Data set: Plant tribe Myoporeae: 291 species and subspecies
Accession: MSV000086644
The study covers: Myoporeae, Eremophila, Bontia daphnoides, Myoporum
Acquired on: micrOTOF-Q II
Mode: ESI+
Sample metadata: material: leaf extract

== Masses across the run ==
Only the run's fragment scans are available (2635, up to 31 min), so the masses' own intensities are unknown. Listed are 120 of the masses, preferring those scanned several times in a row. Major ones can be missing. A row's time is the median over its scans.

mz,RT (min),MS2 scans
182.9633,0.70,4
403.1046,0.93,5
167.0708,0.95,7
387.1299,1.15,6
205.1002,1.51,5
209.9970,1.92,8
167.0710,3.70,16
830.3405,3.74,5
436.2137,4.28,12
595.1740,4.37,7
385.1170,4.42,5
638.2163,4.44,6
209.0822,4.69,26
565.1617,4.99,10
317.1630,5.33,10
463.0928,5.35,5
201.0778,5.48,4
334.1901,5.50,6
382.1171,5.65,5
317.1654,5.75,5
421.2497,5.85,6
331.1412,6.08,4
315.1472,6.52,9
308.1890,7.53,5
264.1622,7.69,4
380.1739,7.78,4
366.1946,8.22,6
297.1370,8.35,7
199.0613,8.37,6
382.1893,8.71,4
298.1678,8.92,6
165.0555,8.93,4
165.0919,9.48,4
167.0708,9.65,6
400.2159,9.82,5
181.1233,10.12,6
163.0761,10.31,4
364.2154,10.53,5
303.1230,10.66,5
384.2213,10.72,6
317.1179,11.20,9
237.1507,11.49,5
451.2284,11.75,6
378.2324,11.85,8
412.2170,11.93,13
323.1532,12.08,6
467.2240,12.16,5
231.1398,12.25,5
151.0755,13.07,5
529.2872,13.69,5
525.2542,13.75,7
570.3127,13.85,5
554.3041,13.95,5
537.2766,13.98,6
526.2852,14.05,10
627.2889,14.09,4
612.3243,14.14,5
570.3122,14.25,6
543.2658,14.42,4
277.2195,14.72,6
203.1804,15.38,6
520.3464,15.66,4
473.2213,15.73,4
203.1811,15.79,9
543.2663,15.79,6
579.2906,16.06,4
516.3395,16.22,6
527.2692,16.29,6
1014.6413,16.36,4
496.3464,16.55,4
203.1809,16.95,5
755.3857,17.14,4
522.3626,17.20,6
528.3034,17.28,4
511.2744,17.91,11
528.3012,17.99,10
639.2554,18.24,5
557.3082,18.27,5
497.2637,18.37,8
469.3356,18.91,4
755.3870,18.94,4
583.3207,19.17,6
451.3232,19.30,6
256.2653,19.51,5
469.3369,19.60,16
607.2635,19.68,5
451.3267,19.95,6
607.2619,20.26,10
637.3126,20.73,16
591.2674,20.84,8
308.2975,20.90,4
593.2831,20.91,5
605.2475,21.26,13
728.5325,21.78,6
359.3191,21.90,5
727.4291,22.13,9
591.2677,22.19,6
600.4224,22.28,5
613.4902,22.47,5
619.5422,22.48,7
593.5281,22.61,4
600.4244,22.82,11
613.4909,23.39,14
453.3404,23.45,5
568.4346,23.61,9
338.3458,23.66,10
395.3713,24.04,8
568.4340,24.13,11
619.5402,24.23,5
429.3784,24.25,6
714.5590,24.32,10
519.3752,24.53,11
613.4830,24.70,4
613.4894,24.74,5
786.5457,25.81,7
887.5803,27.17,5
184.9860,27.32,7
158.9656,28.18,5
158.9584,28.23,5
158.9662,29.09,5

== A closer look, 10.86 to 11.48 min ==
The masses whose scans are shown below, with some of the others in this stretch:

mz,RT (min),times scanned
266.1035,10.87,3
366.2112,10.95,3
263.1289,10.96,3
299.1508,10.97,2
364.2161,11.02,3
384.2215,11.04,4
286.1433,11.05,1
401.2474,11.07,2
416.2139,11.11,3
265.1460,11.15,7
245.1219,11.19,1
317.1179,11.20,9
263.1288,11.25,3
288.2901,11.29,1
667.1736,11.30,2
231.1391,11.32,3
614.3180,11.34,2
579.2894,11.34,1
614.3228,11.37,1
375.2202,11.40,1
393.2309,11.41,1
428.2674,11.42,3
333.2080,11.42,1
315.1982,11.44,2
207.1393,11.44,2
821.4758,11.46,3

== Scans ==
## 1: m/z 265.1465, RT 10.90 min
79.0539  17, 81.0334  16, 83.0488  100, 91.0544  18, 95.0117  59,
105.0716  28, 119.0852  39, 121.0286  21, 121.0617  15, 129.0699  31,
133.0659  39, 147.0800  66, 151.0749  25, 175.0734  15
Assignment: Ion formula C15H21O4+; adduct and structure open.
Peak formulas, by exact mass:
- 79.0539 C6H7+
- 81.0334 C5H5O+
- 83.0488 C5H7O+
- 91.0544 C7H7+
- 95.0117 C5H3O2+
- 119.0852 C9H11+
- 121.0286 C7H5O2+
- 129.0699 C10H9+
- 133.0659 C9H9O+
- 147.0800 C10H11O+
- 151.0749 C9H11O2+
- 175.0734 C11H11O2+ loss of C4H10O2

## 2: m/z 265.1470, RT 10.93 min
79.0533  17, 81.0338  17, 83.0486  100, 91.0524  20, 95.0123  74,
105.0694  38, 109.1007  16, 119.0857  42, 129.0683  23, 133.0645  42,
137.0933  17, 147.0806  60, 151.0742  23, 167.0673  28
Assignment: Ion formula C15H21O4+; adduct and structure open.
Peak formulas, by exact mass:
- 79.0533 C6H7+
- 81.0338 C5H5O+
- 83.0486 C5H7O+
- 95.0123 C5H3O2+
- 105.0694 C8H9+
- 109.1007 C8H13+
- 119.0857 C9H11+
- 129.0683 C10H9+
- 133.0645 C9H9O+
- 147.0806 C10H11O+
- 151.0742 C9H11O2+

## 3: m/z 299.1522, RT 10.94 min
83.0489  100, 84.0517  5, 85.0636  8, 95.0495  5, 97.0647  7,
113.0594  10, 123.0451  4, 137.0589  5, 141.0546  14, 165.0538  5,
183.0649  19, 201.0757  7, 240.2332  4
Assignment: Tentative composition C15H23O6+.
Peak formulas, by exact mass:
- 83.0489 C5H7O+
- 85.0636 C5H9O+
- 95.0495 C6H7O+
- 97.0647 C6H9O+
- 113.0594 C6H9O2+
- 123.0451 C7H7O2+
- 137.0589 C8H9O2+
- 141.0546 C7H9O3+
- 165.0538 C9H9O3+
- 183.0649 C9H11O4+
- 201.0757 C9H13O5+ loss of C6H10O

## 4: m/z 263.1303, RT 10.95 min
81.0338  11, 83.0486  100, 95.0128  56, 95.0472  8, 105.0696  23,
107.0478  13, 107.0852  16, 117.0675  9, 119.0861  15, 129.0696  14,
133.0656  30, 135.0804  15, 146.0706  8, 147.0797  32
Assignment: Ion C15H19O4+, likely [M+H]+ of C15H18O4; structure open.
Peak formulas, by exact mass:
- 81.0338 C5H5O+
- 83.0486 C5H7O+
- 95.0128 C5H3O2+
- 105.0696 C8H9+
- 107.0478 C7H7O+
- 107.0852 C8H11+
- 119.0861 C9H11+
- 129.0696 C10H9+
- 133.0656 C9H9O+
- 135.0804 C9H11O+
- 147.0797 C10H11O+

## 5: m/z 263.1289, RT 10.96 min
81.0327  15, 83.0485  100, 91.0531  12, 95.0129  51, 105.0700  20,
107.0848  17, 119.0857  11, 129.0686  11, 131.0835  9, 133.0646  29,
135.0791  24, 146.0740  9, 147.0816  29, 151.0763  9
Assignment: Ion C15H19O4+, likely [M+H]+ of C15H18O4; structure open.
Peak formulas, by exact mass:
- 81.0327 C5H5O+
- 83.0485 C5H7O+
- 91.0531 C7H7+
- 95.0129 C5H3O2+
- 105.0700 C8H9+
- 107.0848 C8H11+
- 119.0857 C9H11+
- 129.0686 C10H9+
- 133.0646 C9H9O+
- 135.0791 C9H11O+
- 147.0816 C10H11O+
- 151.0763 C9H11O2+

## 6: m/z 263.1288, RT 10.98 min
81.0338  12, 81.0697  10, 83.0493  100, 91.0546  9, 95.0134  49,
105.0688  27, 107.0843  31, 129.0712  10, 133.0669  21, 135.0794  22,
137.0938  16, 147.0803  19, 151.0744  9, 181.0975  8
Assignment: Ion C15H19O4+, likely [M+H]+ of C15H18O4; structure open.
Peak formulas, by exact mass:
- 81.0338 C5H5O+
- 81.0697 C6H9+
- 83.0493 C5H7O+
- 91.0546 C7H7+
- 95.0134 C5H3O2+
- 105.0688 C8H9+
- 107.0843 C8H11+
- 135.0794 C9H11O+
- 147.0803 C10H11O+
- 151.0744 C9H11O2+

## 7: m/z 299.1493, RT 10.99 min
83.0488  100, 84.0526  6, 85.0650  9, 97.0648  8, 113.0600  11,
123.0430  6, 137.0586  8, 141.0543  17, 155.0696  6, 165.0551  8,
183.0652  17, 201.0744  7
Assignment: Tentative formulas, best first: C15H23O6+ 0.63. The first would be C15H22O6 as [M+H]+. Under C15H23O6+: assigned ions: 201.0744 C9H13O5+, 183.0652 C9H11O4+, 165.0551 C9H9O3+, 155.0696 C8H11O3+, 141.0543 C7H9O3+, 137.0586 C8H9O2+, 123.0430 C7H7O2+, 113.0600 C6H9O2+, 97.0648 C6H9O+, 85.0650 C5H9O+, 83.0488 C5H7O+.

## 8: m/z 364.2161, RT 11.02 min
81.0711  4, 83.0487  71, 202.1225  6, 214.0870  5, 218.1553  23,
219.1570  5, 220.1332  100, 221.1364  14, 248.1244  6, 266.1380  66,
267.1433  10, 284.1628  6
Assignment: Tentative formulas, best first: C20H30NO5+ 0.21. Neutral losses: C6H10O4 to 218.1553.

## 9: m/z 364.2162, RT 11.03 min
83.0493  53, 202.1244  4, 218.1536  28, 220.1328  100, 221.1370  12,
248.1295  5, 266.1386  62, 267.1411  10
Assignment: Tentative formulas, best first: C20H30NO5+ 0.21. Neutral losses: C6H10O4 to 218.1536.

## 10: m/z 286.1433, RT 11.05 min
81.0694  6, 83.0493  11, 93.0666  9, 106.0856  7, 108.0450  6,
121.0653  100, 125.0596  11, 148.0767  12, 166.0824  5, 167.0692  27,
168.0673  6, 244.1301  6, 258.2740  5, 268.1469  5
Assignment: Tentative formulas, best first: C10H25NO6P+ 0.27. Small ions: 106.0856 C4H12NO2+.

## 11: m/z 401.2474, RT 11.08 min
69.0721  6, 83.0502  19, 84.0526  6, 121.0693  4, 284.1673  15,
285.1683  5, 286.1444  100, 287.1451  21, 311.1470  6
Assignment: Tentative formulas, best first: C20H37N2O4S+ 0.20. Small ions: 83.0502 C5H7O+.

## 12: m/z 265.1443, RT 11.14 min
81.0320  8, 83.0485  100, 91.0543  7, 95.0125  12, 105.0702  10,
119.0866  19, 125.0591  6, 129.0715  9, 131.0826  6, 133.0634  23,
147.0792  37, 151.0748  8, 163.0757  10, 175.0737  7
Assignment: Ion formula C15H21O4+; adduct and structure open.
Peak formulas, by exact mass:
- 81.0320 C5H5O+
- 83.0485 C5H7O+
- 91.0543 C7H7+
- 95.0125 C5H3O2+
- 105.0702 C8H9+
- 119.0866 C9H11+
- 125.0591 C7H9O2+
- 133.0634 C9H9O+
- 147.0792 C10H11O+
- 151.0748 C9H11O2+
- 163.0757 C10H11O2+
- 175.0737 C11H11O2+ loss of C4H10O2

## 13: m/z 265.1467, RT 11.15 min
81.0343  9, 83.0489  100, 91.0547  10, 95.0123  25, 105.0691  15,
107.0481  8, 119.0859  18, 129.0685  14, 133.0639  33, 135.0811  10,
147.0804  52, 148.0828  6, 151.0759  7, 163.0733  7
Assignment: Ion formula C15H21O4+; adduct and structure open.
Peak formulas, by exact mass:
- 81.0343 C5H5O+
- 83.0489 C5H7O+
- 91.0547 C7H7+
- 95.0123 C5H3O2+
- 105.0691 C8H9+
- 107.0481 C7H7O+
- 119.0859 C9H11+
- 129.0685 C10H9+
- 133.0639 C9H9O+
- 135.0811 C9H11O+
- 147.0804 C10H11O+
- 151.0759 C9H11O2+

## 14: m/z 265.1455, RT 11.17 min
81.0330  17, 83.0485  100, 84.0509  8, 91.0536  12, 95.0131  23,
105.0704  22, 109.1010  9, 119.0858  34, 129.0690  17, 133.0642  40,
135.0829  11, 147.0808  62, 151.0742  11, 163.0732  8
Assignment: Ion formula C15H21O4+; adduct and structure open.
Peak formulas, by exact mass:
- 81.0330 C5H5O+
- 83.0485 C5H7O+
- 91.0536 C7H7+
- 95.0131 C5H3O2+
- 105.0704 C8H9+
- 109.1010 C8H13+
- 119.0858 C9H11+
- 129.0690 C10H9+
- 133.0642 C9H9O+
- 147.0808 C10H11O+
- 151.0742 C9H11O2+

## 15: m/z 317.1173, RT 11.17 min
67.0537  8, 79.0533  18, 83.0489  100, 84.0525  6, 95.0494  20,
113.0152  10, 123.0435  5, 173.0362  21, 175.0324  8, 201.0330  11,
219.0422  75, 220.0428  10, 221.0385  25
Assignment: Tentative formulas, best first: C13H21N2O5S+ 0.10.

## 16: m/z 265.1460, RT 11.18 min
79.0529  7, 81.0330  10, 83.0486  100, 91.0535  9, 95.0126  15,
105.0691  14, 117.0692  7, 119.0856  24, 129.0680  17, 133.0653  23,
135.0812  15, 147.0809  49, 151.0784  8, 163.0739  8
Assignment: Ion formula C15H21O4+; adduct and structure open.
Peak formulas, by exact mass:
- 79.0529 C6H7+
- 81.0330 C5H5O+
- 83.0486 C5H7O+
- 91.0535 C7H7+
- 95.0126 C5H3O2+
- 105.0691 C8H9+
- 117.0692 C9H9+
- 119.0856 C9H11+
- 129.0680 C10H9+
- 133.0653 C9H9O+
- 135.0812 C9H11O+
- 147.0809 C10H11O+
- 163.0739 C10H11O2+

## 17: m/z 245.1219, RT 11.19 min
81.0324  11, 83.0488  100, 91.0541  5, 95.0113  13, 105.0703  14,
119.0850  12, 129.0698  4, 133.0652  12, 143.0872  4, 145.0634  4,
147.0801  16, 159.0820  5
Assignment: Tentative formulas, best first: C12H21O3S+ 0.73. Under C12H21O3S+: peaks explained: 159.0820 C8H15OS+, 147.0801 C10H11O+, 145.0634 C10H9O+, 143.0872 C8H15S+, 133.0652 C9H9O+, 129.0698 C10H9+, 119.0850 C9H11+, 105.0703 C8H9+, 95.0113 C5H3O2+, 91.0541 C7H7+, 83.0488 C5H7O+, 81.0324 C5H5O+.

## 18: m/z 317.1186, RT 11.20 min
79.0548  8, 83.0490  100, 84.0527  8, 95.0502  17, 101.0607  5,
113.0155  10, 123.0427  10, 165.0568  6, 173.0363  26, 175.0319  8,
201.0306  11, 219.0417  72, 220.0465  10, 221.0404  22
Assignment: Small ions: 101.0607 C5H9O2+, 95.0502 C6H7O+, 79.0548 C6H7+.

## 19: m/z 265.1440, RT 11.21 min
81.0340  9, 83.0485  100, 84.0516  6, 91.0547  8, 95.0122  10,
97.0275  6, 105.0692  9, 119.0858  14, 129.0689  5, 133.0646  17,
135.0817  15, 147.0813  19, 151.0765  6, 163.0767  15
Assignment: Ion formula C15H21O4+; adduct and structure open.
Peak formulas, by exact mass:
- 81.0340 C5H5O+
- 83.0485 C5H7O+
- 91.0547 C7H7+
- 95.0122 C5H3O2+
- 97.0275 C5H5O2+
- 105.0692 C8H9+
- 119.0858 C9H11+
- 129.0689 C10H9+
- 133.0646 C9H9O+
- 135.0817 C9H11O+
- 147.0813 C10H11O+
- 151.0765 C9H11O2+

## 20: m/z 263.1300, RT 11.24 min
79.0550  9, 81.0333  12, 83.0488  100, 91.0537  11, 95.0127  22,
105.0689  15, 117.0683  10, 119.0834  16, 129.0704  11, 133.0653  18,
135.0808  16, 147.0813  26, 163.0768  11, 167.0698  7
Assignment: Ion C15H19O4+, likely [M+H]+ of C15H18O4; structure open.
Peak formulas, by exact mass:
- 79.0550 C6H7+
- 81.0333 C5H5O+
- 83.0488 C5H7O+
- 91.0537 C7H7+
- 95.0127 C5H3O2+
- 105.0689 C8H9+
- 117.0683 C9H9+
- 129.0704 C10H9+
- 133.0653 C9H9O+
- 135.0808 C9H11O+
- 147.0813 C10H11O+
- 167.0698 C9H11O3+ loss of C6H8O

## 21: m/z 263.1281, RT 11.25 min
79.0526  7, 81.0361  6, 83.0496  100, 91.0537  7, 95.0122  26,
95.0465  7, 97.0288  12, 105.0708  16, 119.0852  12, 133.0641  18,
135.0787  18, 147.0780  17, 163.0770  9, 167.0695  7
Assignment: Ion C15H19O4+, likely [M+H]+ of C15H18O4; structure open.
Peak formulas, by exact mass:
- 79.0526 C6H7+
- 83.0496 C5H7O+
- 91.0537 C7H7+
- 95.0122 C5H3O2+
- 97.0288 C5H5O2+
- 105.0708 C8H9+
- 119.0852 C9H11+
- 133.0641 C9H9O+
- 135.0787 C9H11O+
- 167.0695 C9H11O3+ loss of C6H8O

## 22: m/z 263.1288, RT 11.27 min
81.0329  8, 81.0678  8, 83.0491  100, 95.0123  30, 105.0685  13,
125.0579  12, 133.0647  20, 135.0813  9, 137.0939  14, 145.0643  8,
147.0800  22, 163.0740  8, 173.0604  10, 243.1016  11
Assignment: Ion C15H19O4+, likely [M+H]+ of C15H18O4; structure open.
Peak formulas, by exact mass:
- 81.0329 C5H5O+
- 83.0491 C5H7O+
- 95.0123 C5H3O2+
- 105.0685 C8H9+
- 125.0579 C7H9O2+
- 133.0647 C9H9O+
- 135.0813 C9H11O+
- 145.0643 C10H9O+
- 147.0800 C10H11O+
- 163.0740 C10H11O2+
- 173.0604 C11H9O2+ loss of C4H10O2

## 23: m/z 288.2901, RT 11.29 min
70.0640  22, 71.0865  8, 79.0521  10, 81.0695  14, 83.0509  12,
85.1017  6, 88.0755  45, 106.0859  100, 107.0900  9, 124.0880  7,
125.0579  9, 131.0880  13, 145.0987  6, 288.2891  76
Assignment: Tentative composition C17H38NO2+.
Structure candidates for C17H34O2 [M+NH4]+, most likely first:
- Methyl hexadecanoate, CCCCCCCCCCCCCCCC(=O)OC (0.26)
- FA 17:0, CCCCCCCCCCCCCCCCC(=O)O (0.05)
- something else (0.69)
Peak formulas, by exact mass:
- 70.0640 C4H8N+
- 71.0865 C5H11+
- 81.0695 C6H9+
- 85.1017 C6H13+
- 88.0755 C4H10NO+
- 106.0859 C4H12NO2+
- 288.2891 precursor

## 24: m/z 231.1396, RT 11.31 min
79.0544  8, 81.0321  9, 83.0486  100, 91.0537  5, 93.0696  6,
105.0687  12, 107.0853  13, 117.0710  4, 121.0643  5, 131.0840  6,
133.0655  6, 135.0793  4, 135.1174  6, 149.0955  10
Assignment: Ion formula C15H19O2+; adduct and structure open.
Peak formulas, by exact mass:
- 79.0544 C6H7+
- 81.0321 C5H5O+
- 83.0486 C5H7O+
- 91.0537 C7H7+
- 93.0696 C7H9+
- 105.0687 C8H9+
- 107.0853 C8H11+
- 117.0710 C9H9+
- 121.0643 C8H9O+
- 131.0840 C10H11+
- 133.0655 C9H9O+ loss of C6H10O
- 135.0793 C9H11O+ loss of C6H8O
- 135.1174 C10H15+ loss of C5H4O2
- 149.0955 C10H13O+ loss of C5H6O

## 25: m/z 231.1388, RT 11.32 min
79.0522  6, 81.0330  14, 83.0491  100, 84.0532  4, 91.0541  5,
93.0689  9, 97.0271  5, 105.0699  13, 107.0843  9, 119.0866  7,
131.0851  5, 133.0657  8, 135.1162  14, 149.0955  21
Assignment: Ion formula C15H19O2+; adduct and structure open.
Peak formulas, by exact mass:
- 81.0330 C5H5O+
- 83.0491 C5H7O+
- 91.0541 C7H7+
- 93.0689 C7H9+
- 97.0271 C5H5O2+
- 105.0699 C8H9+
- 107.0843 C8H11+
- 119.0866 C9H11+
- 131.0851 C10H11+
- 133.0657 C9H9O+ loss of C6H10O
- 135.1162 C10H15+ loss of C5H4O2
- 149.0955 C10H13O+ loss of C5H6O

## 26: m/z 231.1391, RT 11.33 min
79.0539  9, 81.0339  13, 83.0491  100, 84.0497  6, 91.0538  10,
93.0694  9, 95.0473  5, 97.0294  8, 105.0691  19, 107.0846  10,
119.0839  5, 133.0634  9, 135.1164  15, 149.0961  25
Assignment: Ion formula C15H19O2+; adduct and structure open.
Peak formulas, by exact mass:
- 79.0539 C6H7+
- 81.0339 C5H5O+
- 83.0491 C5H7O+
- 91.0538 C7H7+
- 93.0694 C7H9+
- 97.0294 C5H5O2+
- 105.0691 C8H9+
- 107.0846 C8H11+
- 119.0839 C9H11+
- 133.0634 C9H9O+ loss of C6H10O
- 135.1164 C10H15+ loss of C5H4O2
- 149.0961 C10H13O+ loss of C5H6O

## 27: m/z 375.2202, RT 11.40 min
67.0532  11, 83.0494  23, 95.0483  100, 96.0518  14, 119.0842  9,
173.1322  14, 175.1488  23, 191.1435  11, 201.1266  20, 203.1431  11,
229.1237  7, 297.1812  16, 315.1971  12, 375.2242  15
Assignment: Ion formula C22H31O5+; adduct and structure open.
Peak formulas, by exact mass:
- 67.0532 C5H7+
- 83.0494 C5H7O+
- 95.0483 C6H7O+
- 119.0842 C9H11+
- 173.1322 C13H17+
- 175.1488 C13H19+
- 191.1435 C13H19O+
- 201.1266 C14H17O+
- 203.1431 C14H19O+
- 229.1237 C15H17O2+
- 297.1812 C20H25O2+ loss of C2H6O3
- 315.1971 C20H27O3+ loss of C2H4O2

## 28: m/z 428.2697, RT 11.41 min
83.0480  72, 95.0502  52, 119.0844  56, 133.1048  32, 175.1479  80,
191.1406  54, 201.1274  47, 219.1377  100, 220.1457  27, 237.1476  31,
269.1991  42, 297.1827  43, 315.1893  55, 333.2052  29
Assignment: Tentative composition C22H38NO7+.
Peak formulas, by exact mass:
- 83.0480 C5H7O+
- 95.0502 C6H7O+
- 119.0844 C9H11+
- 175.1479 C13H19+
- 201.1274 C14H17O+
- 219.1377 C14H19O2+
- 237.1476 C14H21O3+
- 297.1827 C20H25O2+
- 333.2052 C20H29O4+

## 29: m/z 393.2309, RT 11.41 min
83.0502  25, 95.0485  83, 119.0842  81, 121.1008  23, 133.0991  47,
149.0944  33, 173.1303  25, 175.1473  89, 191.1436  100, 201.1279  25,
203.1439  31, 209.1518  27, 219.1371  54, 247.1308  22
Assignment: Ion formula C22H33O6+; adduct and structure open. Likely class: Prenol lipids.
Peak formulas, by exact mass:
- 83.0502 C5H7O+
- 95.0485 C6H7O+
- 119.0842 C9H11+
- 121.1008 C9H13+
- 149.0944 C10H13O+
- 175.1473 C13H19+
- 191.1436 C13H19O+
- 201.1279 C14H17O+
- 203.1439 C14H19O+
- 209.1518 C13H21O2+
- 219.1371 C14H19O2+
- 247.1308 C15H19O3+

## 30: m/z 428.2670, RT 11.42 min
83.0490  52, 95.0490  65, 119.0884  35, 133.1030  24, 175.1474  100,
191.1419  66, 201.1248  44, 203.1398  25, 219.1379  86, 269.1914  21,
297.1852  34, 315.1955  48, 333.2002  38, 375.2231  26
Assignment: Ion formula C22H38NO7+; adduct and structure open.
Peak formulas, by exact mass:
- 83.0490 C5H7O+
- 95.0490 C6H7O+
- 175.1474 C13H19+
- 191.1419 C13H19O+
- 219.1379 C14H19O2+
- 269.1914 C19H25O+
- 297.1852 C20H25O2+
- 315.1955 C20H27O3+

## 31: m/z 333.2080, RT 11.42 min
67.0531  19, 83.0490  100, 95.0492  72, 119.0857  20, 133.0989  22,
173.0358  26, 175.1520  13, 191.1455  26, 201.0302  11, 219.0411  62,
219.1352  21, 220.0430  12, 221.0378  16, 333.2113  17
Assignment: Tentative composition C20H29O4+.
Peak formulas, by exact mass:
- 67.0531 C5H7+
- 83.0490 C5H7O+
- 95.0492 C6H7O+
- 119.0857 C9H11+

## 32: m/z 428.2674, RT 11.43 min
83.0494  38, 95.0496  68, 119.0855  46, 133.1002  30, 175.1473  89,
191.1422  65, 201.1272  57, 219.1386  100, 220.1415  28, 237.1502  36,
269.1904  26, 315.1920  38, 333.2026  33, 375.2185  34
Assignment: Formula C22H34O7, ion [M+NH4]+. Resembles Forskolin (C=CC1(C)CC(=O)C2(O)C(C)(O1)C(OC(C)=O)C(O)C1C(C)(C)CCC(O)C12C) but not peak for peak; possibly an isomer.
Peak formulas, by exact mass:
- 83.0494 C5H7O+
- 95.0496 C6H7O+
- 119.0855 C9H11+
- 133.1002 C10H13+
- 175.1473 C13H19+
- 191.1422 C13H19O+
- 201.1272 C14H17O+
- 219.1386 C14H19O2+
- 237.1502 C14H21O3+
- 269.1904 C19H25O+
- 315.1920 C20H27O3+
- 333.2026 C20H29O4+
- 375.2185 C22H31O5+ loss of 2 H2O + NH3

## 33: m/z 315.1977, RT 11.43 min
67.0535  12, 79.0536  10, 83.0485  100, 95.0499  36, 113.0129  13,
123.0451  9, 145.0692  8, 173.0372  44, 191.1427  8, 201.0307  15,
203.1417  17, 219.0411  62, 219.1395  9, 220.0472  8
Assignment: Tentative composition C20H27O3+. May be an in-source fragment.
Peak formulas, by exact mass:
- 67.0535 C5H7+
- 79.0536 C6H7+
- 83.0485 C5H7O+
- 95.0499 C6H7O+
- 123.0451 C7H7O2+
- 191.1427 C13H19O+
- 203.1417 C14H19O+
- 219.1395 C14H19O2+ loss of C6H8O

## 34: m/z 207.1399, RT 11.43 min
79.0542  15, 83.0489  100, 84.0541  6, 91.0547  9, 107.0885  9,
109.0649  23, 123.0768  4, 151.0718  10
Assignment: Ion formula C13H19O2+; adduct and structure open.
Structure candidates for C13H18O2 [M+H]+, most likely first:
- CC(C)=CC(=O)CC(C)c1ccc(C)o1 (in silico) (0.13)
- something else (0.87)
Peak formulas, by exact mass:
- 79.0542 C6H7+
- 83.0489 C5H7O+
- 91.0547 C7H7+
- 109.0649 C7H9O+ loss of C6H10O

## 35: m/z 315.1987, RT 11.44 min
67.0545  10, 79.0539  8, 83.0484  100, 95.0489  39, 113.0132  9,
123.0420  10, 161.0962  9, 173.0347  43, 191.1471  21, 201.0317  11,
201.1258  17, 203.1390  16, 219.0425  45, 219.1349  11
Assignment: Tentative composition C20H27O3+. May be an in-source fragment. Some main peaks are unassigned, so the spectrum may be mixed.

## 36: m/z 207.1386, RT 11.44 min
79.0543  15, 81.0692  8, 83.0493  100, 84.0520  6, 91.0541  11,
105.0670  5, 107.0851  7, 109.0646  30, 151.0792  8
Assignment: Ion formula C13H19O2+; adduct and structure open.
Structure candidates for C13H18O2 [M+H]+, most likely first:
- CC(C)=CC(=O)CC(C)c1ccc(C)o1 (in silico) (0.13)
- something else (0.87)
Peak formulas, by exact mass:
- 79.0543 C6H7+
- 81.0692 C6H9+
- 83.0493 C5H7O+
- 91.0541 C7H7+
- 107.0851 C8H11+
- 109.0646 C7H9O+ loss of C6H10O

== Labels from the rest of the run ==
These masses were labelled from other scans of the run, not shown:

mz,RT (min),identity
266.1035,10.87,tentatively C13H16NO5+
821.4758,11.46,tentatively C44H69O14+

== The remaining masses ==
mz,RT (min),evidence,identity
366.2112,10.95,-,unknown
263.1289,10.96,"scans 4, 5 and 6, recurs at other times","probably C15H18O4 [M+H]+ (perhaps background, or a peak's tail)"
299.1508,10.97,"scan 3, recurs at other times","tentatively C15H23O6+ (perhaps background, or a peak's tail)"
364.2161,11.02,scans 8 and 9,unknown
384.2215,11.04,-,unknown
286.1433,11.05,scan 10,unknown
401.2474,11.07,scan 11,unknown
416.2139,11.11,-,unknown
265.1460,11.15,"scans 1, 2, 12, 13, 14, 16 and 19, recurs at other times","C15H21O4+ (perhaps background, or a peak's tail)"
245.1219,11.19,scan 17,unknown
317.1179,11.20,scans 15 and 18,unknown
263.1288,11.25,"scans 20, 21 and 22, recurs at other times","probably C15H18O4 [M+H]+ (perhaps background, or a peak's tail)"
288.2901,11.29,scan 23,tentatively C17H38NO2+
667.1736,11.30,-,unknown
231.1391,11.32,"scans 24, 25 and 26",C15H19O2+
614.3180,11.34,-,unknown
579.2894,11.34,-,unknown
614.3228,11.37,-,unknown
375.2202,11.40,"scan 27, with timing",probably [M+H-2H2O]+ of the molecule that gives 428.2674 (tentatively Forskolin or an isomer)
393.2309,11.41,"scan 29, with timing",probably [M+H-H2O]+ of the molecule that gives 428.2674 (tentatively Forskolin or an isomer)
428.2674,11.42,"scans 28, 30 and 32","tentatively Forskolin or an isomer, C22H34O7 [M+NH4]+"
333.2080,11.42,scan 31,tentatively C20H29O4+
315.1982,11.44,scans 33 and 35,tentatively C20H27O3+
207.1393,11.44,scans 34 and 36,C13H19O2+

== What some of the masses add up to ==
- At 11.42 min, 3 masses probably come from one molecule, tentatively Forskolin or an isomer (C22H34O7): 428.2674 [M+NH4]+, 393.2309 [M+H-H2O]+ and 375.2202 [M+H-2H2O]+.